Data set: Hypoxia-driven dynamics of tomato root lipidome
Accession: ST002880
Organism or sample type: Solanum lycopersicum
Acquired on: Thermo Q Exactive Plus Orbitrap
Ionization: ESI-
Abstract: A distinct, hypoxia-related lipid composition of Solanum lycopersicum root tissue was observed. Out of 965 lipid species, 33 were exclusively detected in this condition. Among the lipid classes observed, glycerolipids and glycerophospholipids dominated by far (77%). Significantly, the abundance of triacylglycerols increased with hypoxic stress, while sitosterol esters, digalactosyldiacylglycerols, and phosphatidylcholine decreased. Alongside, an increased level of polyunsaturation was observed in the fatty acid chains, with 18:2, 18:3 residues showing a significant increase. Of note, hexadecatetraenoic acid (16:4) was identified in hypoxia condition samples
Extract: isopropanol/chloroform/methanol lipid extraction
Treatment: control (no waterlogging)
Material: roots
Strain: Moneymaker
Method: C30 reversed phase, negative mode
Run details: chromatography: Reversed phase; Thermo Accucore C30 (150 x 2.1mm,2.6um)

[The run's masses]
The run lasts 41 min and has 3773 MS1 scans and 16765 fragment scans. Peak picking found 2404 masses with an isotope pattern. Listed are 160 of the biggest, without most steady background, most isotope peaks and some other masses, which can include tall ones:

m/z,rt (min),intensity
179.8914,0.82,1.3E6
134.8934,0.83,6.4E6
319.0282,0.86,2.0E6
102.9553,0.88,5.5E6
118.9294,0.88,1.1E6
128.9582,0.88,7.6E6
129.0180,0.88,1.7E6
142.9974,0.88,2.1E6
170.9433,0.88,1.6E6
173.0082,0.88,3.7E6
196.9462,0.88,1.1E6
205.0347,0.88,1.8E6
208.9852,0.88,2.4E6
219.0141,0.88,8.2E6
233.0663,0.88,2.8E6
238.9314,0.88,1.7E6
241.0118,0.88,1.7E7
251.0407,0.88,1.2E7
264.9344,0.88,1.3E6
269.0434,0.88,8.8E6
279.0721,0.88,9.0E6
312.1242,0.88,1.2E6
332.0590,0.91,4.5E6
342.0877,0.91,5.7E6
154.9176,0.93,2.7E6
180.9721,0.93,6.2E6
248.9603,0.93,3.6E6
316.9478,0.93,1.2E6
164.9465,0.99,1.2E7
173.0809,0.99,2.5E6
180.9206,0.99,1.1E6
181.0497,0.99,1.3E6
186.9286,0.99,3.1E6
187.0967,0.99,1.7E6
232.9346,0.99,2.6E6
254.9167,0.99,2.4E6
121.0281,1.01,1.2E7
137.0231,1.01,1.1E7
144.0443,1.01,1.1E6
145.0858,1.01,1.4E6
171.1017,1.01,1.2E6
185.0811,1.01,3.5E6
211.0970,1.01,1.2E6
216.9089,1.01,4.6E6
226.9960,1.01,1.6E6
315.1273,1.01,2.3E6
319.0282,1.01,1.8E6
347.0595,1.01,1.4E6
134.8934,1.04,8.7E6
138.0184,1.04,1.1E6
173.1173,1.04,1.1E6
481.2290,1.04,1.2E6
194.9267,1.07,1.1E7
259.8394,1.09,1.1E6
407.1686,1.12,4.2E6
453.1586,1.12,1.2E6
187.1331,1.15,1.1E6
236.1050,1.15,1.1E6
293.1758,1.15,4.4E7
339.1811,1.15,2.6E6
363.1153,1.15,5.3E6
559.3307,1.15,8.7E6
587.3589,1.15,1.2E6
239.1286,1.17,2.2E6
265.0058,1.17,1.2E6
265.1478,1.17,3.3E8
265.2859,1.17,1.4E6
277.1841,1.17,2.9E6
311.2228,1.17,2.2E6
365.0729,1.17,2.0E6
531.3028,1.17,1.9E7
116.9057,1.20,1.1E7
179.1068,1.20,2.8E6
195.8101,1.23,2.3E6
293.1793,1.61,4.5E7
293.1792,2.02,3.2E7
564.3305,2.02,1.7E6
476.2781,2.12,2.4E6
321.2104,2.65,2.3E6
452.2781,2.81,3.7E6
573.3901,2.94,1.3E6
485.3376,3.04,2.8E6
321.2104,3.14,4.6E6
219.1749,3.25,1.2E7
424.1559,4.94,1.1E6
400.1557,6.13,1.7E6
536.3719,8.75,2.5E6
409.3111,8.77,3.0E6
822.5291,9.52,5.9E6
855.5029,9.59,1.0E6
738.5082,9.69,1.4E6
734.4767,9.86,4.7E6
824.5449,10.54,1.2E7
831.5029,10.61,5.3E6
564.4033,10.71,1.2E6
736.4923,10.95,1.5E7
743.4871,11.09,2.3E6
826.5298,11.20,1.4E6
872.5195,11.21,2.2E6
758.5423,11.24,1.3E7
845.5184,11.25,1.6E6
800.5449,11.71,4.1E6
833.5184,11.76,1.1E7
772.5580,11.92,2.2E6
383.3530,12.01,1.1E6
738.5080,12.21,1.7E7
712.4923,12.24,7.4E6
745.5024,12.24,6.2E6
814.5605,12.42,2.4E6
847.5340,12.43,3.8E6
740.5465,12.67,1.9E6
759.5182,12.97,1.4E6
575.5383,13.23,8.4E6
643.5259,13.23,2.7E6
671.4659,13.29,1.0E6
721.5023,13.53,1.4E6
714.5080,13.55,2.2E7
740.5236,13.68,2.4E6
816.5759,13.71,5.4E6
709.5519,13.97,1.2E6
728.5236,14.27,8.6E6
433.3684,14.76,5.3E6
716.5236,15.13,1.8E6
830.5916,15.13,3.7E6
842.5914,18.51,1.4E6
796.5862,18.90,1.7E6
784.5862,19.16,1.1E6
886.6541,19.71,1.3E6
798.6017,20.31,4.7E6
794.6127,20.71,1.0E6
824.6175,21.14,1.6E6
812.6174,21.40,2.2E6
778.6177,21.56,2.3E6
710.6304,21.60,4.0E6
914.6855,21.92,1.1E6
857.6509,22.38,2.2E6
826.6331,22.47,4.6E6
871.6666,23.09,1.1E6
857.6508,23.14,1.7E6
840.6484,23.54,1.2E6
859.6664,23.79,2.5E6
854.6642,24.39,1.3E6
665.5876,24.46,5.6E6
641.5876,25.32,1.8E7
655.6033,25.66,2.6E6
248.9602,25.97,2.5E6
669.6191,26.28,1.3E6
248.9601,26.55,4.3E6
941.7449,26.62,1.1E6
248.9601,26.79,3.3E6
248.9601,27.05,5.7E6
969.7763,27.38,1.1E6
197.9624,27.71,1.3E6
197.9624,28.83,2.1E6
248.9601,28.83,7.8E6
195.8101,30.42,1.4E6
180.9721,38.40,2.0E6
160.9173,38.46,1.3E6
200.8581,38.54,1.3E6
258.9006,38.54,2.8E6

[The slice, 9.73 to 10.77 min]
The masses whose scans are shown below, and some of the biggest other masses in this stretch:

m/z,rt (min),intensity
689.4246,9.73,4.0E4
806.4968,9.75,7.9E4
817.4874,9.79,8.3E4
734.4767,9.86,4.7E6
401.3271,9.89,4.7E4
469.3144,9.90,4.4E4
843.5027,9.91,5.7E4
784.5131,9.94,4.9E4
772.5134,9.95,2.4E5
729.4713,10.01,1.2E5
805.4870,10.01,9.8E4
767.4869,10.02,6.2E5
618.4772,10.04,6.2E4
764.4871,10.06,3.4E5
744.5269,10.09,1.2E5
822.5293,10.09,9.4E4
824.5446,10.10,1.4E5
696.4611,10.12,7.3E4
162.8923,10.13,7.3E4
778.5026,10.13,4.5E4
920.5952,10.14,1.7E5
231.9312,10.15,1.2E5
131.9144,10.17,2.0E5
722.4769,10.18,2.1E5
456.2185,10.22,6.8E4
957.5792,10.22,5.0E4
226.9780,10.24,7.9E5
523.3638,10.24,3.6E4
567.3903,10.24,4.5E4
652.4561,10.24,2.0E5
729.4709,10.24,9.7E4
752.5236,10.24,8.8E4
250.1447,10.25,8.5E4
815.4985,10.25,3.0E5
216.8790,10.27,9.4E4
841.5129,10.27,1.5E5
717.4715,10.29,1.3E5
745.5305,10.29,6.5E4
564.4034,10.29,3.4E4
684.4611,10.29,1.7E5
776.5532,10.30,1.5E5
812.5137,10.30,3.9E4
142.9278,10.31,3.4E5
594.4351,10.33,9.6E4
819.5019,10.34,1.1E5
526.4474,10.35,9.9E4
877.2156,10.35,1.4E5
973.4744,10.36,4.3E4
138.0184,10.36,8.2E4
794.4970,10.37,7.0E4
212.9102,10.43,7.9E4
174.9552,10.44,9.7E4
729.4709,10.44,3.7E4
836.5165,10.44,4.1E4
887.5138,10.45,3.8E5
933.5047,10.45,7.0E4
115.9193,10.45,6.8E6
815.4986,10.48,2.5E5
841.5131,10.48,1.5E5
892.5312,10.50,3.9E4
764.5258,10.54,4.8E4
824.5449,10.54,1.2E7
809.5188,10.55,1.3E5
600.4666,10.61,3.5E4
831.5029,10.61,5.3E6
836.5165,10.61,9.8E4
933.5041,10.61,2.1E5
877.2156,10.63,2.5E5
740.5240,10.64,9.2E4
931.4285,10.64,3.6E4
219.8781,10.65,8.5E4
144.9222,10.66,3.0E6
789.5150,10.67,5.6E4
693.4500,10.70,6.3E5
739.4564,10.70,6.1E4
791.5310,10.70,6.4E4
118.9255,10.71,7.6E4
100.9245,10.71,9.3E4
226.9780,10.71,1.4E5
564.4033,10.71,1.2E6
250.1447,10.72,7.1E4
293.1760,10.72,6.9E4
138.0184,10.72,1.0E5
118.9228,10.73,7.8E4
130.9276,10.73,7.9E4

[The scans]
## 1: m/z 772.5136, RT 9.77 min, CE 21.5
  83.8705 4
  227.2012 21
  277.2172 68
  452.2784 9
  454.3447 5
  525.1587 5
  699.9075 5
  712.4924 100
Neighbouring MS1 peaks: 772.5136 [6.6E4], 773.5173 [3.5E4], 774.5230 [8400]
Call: Level 3: PC 14:0_18:3 | C40H74NO8P | [M+HCOO]-.
Annotated peaks: 712.4924 C39H71NO8P- (C2H4O2 lost); 454.3447 C26H49NO3P-; 452.2784 C21H43NO7P-; 277.2172 C18H29O2-; 227.2012 C14H27O2-

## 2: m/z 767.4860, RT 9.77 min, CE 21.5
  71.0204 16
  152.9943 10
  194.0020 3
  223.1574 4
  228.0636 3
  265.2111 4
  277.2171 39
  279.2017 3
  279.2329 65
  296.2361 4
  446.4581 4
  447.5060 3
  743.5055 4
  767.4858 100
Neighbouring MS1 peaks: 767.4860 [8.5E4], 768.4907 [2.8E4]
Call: Fragments are those of a phosphatidylglycerol (or its isomer BMP). Mass fits PG 18:2_18:3, C42H73O10P, as [M-H]-. Double-bond positions are not determined.
Annotated peaks: 767.4858 C42H72O10P- precursor; 279.2329 C18H31O2-; 277.2171 C18H29O2-

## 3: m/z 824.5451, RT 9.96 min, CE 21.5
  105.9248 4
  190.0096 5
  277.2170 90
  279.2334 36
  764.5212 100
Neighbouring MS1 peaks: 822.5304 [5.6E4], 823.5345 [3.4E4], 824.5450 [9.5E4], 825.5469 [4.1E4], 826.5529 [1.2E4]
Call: phosphatidylcholine; PC 18:2_18:3; C44H78NO8P; [M+HCOO]-.
Annotated peaks: 764.5212 C43H75NO8P- (C2H4O2 lost); 279.2334 C18H31O2-; 277.2170 C18H29O2-

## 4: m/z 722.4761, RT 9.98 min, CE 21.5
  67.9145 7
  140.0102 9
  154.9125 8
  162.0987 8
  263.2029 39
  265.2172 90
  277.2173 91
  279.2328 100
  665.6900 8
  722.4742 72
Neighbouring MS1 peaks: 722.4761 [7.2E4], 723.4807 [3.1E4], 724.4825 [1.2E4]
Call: [M-H]- of PE 35:5, C40H70NO8P (rule-based lipid annotation).
Annotated peaks: 722.4742 C40H69NO8P- precursor; 279.2328 C18H31O2-; 277.2173 C18H29O2-; 265.2172 C17H29O2-

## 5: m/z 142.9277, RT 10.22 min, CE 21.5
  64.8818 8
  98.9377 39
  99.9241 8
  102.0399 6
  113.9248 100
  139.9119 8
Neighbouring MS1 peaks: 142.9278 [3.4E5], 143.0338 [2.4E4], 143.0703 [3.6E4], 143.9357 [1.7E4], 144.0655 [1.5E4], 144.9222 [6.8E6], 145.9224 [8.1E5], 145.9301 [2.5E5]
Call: Likely inorganic or metal-containing ion.

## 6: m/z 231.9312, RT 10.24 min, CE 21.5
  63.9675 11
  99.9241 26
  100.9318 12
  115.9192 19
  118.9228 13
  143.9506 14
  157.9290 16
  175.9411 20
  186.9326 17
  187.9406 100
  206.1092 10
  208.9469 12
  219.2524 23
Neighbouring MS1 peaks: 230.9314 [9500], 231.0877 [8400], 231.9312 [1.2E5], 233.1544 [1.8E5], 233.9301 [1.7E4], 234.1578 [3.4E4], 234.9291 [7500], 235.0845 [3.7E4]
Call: Likely inorganic or metal-containing ion.

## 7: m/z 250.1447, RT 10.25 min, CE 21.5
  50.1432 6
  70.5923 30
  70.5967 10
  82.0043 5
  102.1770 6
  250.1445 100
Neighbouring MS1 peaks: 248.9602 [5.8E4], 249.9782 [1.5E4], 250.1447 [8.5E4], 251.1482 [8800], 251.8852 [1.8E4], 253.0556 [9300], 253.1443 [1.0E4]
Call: Likely inorganic or metal-containing ion. A better scan would help confirm this.

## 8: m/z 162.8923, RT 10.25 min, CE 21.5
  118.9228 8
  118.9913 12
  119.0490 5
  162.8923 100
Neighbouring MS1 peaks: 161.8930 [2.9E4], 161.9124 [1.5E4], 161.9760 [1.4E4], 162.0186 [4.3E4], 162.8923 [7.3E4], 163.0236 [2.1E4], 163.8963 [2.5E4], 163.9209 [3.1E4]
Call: Likely inorganic or metal-containing ion. A better scan would help confirm this.

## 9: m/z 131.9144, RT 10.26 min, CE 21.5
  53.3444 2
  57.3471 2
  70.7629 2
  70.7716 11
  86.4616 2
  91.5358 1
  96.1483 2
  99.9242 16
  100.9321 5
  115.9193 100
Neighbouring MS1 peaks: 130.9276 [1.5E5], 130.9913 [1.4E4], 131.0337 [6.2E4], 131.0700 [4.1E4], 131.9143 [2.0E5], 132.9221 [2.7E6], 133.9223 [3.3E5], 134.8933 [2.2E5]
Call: Likely inorganic or metal-containing ion. A better scan would help confirm this.

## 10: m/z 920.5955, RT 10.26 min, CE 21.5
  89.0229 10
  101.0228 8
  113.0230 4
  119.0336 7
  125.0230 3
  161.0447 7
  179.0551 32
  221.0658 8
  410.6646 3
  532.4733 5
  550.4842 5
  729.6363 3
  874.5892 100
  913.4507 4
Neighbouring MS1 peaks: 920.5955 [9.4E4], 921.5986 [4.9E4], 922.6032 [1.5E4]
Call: Ion formula probably C47H86NO16-.
Annotated peaks: 874.5892 C46H84NO14- (CH2O2 lost); 550.4842 C34H64NO4-; 532.4733 C34H62NO3-; 221.0658 C8H13O7-; 179.0551 C6H11O6-; 161.0447 C6H9O5-

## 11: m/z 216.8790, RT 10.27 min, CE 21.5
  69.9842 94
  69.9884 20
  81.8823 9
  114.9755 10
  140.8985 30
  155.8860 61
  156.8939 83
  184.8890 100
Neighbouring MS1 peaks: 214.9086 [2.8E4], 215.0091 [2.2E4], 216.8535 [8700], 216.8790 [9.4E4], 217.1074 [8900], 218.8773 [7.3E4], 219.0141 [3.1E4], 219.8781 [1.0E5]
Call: Likely inorganic or metal-containing ion.

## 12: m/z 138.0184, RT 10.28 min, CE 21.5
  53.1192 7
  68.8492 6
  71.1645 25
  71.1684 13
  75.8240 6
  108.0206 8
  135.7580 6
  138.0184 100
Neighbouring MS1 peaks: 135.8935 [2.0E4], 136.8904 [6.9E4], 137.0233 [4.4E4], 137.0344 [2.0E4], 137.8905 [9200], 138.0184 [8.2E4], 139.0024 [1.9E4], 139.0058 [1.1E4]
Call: Likely inorganic or metal-containing ion. A better scan would help confirm this.

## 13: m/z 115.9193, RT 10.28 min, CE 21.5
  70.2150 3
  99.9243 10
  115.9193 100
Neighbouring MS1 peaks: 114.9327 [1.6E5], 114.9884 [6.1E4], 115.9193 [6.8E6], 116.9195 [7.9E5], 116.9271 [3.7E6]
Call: Likely inorganic or metal-containing ion. A better scan would help confirm this.

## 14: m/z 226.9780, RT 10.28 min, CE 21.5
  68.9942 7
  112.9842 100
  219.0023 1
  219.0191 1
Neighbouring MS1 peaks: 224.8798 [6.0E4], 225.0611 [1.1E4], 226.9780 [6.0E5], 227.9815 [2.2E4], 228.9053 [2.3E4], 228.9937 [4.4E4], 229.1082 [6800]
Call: Likely inorganic or metal-containing ion.

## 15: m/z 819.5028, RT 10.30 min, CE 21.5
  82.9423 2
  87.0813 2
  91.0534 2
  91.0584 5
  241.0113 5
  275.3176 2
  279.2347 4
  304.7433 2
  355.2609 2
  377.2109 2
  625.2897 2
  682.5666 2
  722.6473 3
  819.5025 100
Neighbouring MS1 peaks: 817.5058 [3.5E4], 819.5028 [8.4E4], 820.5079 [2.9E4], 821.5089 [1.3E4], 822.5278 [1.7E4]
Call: Ion formula probably C42H76O13P-.

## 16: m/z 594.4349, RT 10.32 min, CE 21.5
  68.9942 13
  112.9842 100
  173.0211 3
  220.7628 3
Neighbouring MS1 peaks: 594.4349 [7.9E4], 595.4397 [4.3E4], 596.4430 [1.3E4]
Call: Ion formula probably C32H61NNaO7-. Another ion of the same compound would help confirm this.

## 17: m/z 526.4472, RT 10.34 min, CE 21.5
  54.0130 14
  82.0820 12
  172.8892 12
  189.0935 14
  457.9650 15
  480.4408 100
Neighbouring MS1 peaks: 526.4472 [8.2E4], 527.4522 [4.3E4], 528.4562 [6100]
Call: Ion formula probably C31H60NO5-.
Annotated peaks: 480.4408 C30H58NO3- (CH2O2 lost)

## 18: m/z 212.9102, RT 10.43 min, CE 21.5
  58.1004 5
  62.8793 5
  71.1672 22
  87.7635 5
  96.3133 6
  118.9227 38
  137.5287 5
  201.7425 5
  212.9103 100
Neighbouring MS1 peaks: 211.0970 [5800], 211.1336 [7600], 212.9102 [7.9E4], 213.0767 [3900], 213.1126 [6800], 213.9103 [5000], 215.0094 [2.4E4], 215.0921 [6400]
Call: Likely inorganic or metal-containing ion. A better scan would help confirm this.

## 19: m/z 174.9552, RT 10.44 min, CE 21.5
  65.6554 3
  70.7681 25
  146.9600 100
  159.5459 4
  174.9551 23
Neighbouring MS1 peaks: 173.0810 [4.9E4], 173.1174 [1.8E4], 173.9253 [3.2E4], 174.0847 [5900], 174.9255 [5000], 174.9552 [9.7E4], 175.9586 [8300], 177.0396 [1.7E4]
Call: Likely inorganic or metal-containing ion. A better scan would help confirm this.

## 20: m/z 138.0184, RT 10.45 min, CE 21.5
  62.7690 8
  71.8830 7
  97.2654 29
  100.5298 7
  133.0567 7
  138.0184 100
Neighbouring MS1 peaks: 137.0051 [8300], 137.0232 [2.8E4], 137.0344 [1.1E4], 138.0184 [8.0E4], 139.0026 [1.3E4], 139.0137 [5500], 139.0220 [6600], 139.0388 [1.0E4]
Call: Likely inorganic or metal-containing ion. A better scan would help confirm this.

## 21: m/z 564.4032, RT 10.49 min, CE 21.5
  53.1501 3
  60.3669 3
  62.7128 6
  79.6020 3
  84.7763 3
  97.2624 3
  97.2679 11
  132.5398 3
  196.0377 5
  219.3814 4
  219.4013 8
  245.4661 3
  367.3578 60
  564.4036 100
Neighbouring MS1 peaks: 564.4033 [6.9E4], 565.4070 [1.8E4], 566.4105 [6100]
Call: Likely the lipid LPE 24:0 (C29H60NO7P, [M-H]-).
Annotated peaks: 564.4036 C29H59NO7P- precursor; 367.3578 C24H47O2-; 196.0377 C5H11NO5P-

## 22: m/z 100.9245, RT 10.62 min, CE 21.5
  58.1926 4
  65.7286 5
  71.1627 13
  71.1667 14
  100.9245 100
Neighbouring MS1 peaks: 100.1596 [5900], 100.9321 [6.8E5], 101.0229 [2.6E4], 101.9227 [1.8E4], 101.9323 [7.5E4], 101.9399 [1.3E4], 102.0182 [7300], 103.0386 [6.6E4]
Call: Likely inorganic or metal-containing ion. A better scan would help confirm this. The spectrum may be mixed.

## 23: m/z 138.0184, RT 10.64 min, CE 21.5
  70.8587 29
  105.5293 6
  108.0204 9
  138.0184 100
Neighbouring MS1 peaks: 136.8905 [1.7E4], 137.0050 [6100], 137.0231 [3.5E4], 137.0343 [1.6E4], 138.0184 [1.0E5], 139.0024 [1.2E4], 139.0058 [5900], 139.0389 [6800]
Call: Likely inorganic or metal-containing ion. A better scan would help confirm this.

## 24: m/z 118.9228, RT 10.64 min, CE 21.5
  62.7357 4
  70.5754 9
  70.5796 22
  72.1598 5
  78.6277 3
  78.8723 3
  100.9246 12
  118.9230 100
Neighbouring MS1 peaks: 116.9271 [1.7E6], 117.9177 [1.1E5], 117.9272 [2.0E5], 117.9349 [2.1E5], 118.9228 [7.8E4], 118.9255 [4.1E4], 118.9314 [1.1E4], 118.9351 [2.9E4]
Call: Likely inorganic or metal-containing ion. A better scan would help confirm this. The spectrum may be mixed.

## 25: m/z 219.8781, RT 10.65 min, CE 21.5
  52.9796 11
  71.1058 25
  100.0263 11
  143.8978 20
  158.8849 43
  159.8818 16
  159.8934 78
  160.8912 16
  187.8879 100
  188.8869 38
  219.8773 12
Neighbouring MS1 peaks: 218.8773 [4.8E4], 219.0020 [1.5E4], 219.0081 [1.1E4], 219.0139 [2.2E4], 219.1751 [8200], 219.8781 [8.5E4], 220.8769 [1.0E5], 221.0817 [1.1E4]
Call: Likely inorganic or metal-containing ion.

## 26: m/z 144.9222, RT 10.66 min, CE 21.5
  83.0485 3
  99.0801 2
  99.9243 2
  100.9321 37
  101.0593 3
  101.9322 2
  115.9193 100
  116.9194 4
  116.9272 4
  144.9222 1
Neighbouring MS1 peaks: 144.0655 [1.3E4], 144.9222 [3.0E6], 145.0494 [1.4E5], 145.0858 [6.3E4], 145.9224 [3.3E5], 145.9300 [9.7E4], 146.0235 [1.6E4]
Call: Likely inorganic or metal-containing ion.

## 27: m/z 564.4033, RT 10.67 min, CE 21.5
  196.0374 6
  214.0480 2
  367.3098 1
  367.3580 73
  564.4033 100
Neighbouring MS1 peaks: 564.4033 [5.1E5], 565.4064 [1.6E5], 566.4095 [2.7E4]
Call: Tentatively the lipid LPE 24:0 (C29H60NO7P, [M-H]-).
Annotated peaks: 564.4033 C29H59NO7P- precursor; 367.3580 C24H47O2-; 196.0374 C5H11NO5P-

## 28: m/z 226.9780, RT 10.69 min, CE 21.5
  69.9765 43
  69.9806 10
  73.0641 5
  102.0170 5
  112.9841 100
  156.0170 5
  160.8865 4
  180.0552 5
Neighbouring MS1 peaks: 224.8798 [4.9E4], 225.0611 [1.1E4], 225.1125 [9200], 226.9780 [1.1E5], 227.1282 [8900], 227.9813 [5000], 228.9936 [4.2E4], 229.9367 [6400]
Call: Likely inorganic or metal-containing ion.

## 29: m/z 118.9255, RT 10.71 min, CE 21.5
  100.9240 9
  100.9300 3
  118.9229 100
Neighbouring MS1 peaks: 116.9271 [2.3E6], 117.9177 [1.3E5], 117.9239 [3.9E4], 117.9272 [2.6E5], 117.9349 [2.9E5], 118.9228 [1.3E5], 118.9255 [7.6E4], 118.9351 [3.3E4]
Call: Likely inorganic or metal-containing ion. A better scan would help confirm this. The spectrum may be mixed.

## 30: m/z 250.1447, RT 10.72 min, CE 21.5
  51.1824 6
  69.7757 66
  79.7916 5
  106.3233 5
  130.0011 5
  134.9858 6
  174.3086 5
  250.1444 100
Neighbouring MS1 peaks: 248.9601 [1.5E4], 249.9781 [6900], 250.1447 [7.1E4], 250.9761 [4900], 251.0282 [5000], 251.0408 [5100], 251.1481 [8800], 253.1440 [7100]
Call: Likely inorganic or metal-containing ion. A better scan would help confirm this.

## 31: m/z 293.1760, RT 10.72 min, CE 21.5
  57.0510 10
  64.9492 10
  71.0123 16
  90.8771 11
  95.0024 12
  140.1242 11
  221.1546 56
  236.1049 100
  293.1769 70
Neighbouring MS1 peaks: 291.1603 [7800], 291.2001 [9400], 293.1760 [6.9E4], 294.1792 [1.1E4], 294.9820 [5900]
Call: Composition C17H25O4-; not identified further. A better scan would help confirm this.
Annotated peaks: 293.1769 C17H25O4- precursor; 236.1049 C13H16O4-•; 221.1546 C14H21O2- (C3H4O2 lost)

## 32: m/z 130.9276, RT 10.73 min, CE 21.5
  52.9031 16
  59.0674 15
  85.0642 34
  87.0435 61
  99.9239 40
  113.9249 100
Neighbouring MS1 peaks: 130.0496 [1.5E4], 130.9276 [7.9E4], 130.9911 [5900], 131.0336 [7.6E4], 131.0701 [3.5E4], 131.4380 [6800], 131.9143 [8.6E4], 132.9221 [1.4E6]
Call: Likely inorganic or metal-containing ion. The spectrum may be mixed.

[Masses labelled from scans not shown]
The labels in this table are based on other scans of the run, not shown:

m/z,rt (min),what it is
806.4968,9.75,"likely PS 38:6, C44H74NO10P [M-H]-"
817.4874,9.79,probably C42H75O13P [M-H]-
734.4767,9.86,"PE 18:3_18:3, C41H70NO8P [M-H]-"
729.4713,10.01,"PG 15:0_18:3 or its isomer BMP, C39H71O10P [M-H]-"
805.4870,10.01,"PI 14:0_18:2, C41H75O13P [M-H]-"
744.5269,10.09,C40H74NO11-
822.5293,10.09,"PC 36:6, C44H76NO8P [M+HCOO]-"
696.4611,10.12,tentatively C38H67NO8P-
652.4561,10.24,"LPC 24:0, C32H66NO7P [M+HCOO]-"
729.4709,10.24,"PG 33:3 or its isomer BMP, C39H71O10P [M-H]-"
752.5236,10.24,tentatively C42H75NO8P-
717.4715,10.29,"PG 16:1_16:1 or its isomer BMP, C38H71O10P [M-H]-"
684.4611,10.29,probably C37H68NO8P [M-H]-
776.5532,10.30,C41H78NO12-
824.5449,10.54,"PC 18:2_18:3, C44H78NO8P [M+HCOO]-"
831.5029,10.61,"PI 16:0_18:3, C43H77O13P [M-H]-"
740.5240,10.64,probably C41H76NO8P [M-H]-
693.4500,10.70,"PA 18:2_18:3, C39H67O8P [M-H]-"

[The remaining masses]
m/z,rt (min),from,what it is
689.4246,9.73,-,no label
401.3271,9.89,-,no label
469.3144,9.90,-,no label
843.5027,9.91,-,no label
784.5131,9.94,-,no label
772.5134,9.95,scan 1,"PC 14:0_18:3, C40H74NO8P [M+HCOO]-"
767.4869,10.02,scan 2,"PG 18:2_18:3 or its isomer BMP, C42H73O10P [M-H]-"
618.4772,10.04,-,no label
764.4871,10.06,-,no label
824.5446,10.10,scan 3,"PC 18:2_18:3, C44H78NO8P [M+HCOO]-"
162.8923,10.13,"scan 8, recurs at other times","probably an inorganic or metal-containing ion (perhaps background, or a peak's tail)"
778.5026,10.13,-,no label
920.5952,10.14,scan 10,tentatively C47H86NO16-
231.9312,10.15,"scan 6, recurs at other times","probably an inorganic or metal-containing ion (perhaps background, or a peak's tail)"
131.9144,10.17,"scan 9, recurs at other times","probably an inorganic or metal-containing ion (perhaps background, or a peak's tail)"
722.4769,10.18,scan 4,"PE 35:5, C40H70NO8P [M-H]-"
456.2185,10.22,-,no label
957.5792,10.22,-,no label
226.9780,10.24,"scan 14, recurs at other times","probably an inorganic or metal-containing ion (perhaps background, or a peak's tail)"
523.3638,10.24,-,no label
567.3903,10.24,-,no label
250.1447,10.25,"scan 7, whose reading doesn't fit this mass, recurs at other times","no label (perhaps background, or a peak's tail)"
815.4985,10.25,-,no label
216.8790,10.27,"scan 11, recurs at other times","probably an inorganic or metal-containing ion (perhaps background, or a peak's tail)"
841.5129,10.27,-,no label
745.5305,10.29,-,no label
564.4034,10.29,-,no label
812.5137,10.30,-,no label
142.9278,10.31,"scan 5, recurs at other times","probably an inorganic or metal-containing ion (perhaps background, or a peak's tail)"
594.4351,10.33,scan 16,tentatively C32H61NNaO7-
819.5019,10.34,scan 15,tentatively C42H76O13P-
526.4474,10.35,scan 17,tentatively C31H60NO5-
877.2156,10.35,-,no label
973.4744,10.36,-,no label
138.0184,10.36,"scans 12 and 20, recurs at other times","probably an inorganic or metal-containing ion (perhaps background, or a peak's tail)"
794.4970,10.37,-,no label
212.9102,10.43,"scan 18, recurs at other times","probably an inorganic or metal-containing ion (perhaps background, or a peak's tail)"
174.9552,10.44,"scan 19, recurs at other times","probably an inorganic or metal-containing ion (perhaps background, or a peak's tail)"
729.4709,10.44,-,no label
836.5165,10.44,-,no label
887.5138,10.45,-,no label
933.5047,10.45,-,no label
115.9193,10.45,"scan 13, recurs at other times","probably an inorganic or metal-containing ion (perhaps background, or a peak's tail)"
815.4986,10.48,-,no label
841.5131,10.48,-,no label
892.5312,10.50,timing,probably [M+HCOO+HCOONa]- of the molecule that gives 824.5449 (PC 18:2_18:3)
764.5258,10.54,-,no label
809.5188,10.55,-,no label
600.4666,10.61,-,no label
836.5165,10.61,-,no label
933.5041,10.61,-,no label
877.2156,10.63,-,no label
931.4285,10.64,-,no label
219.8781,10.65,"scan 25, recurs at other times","probably an inorganic or metal-containing ion (perhaps background, or a peak's tail)"
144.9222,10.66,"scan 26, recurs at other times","probably an inorganic or metal-containing ion (perhaps background, or a peak's tail)"
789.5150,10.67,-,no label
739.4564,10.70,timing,probably [M+HCOO]- of the molecule that gives 693.4500 (PA 18:2_18:3)
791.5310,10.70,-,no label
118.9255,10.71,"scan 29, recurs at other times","probably an inorganic or metal-containing ion (perhaps background, or a peak's tail)"
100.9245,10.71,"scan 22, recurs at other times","probably an inorganic or metal-containing ion (perhaps background, or a peak's tail)"
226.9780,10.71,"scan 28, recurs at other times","probably an inorganic or metal-containing ion (perhaps background, or a peak's tail)"
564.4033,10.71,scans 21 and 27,"likely LPE 24:0, C29H60NO7P [M-H]-"
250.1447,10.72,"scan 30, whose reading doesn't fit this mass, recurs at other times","no label (perhaps background, or a peak's tail)"
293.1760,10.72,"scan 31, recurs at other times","probably C17H25O4- (perhaps background, or a peak's tail)"
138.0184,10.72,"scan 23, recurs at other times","probably an inorganic or metal-containing ion (perhaps background, or a peak's tail)"
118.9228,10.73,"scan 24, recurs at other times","probably an inorganic or metal-containing ion (perhaps background, or a peak's tail)"
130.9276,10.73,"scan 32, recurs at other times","probably an inorganic or metal-containing ion (perhaps background, or a peak's tail)"

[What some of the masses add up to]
- At 10.54 min, 2 masses probably come from one molecule, PC 18:2_18:3 (C44H78NO8P): 824.5449 [M+HCOO]- and 892.5312 [M+HCOO+HCOONa]-.
- At 10.70 min, 2 masses probably come from one molecule, PA 18:2_18:3 (C39H67O8P): 693.4500 [M-H]- and 739.4564 [M+HCOO]-.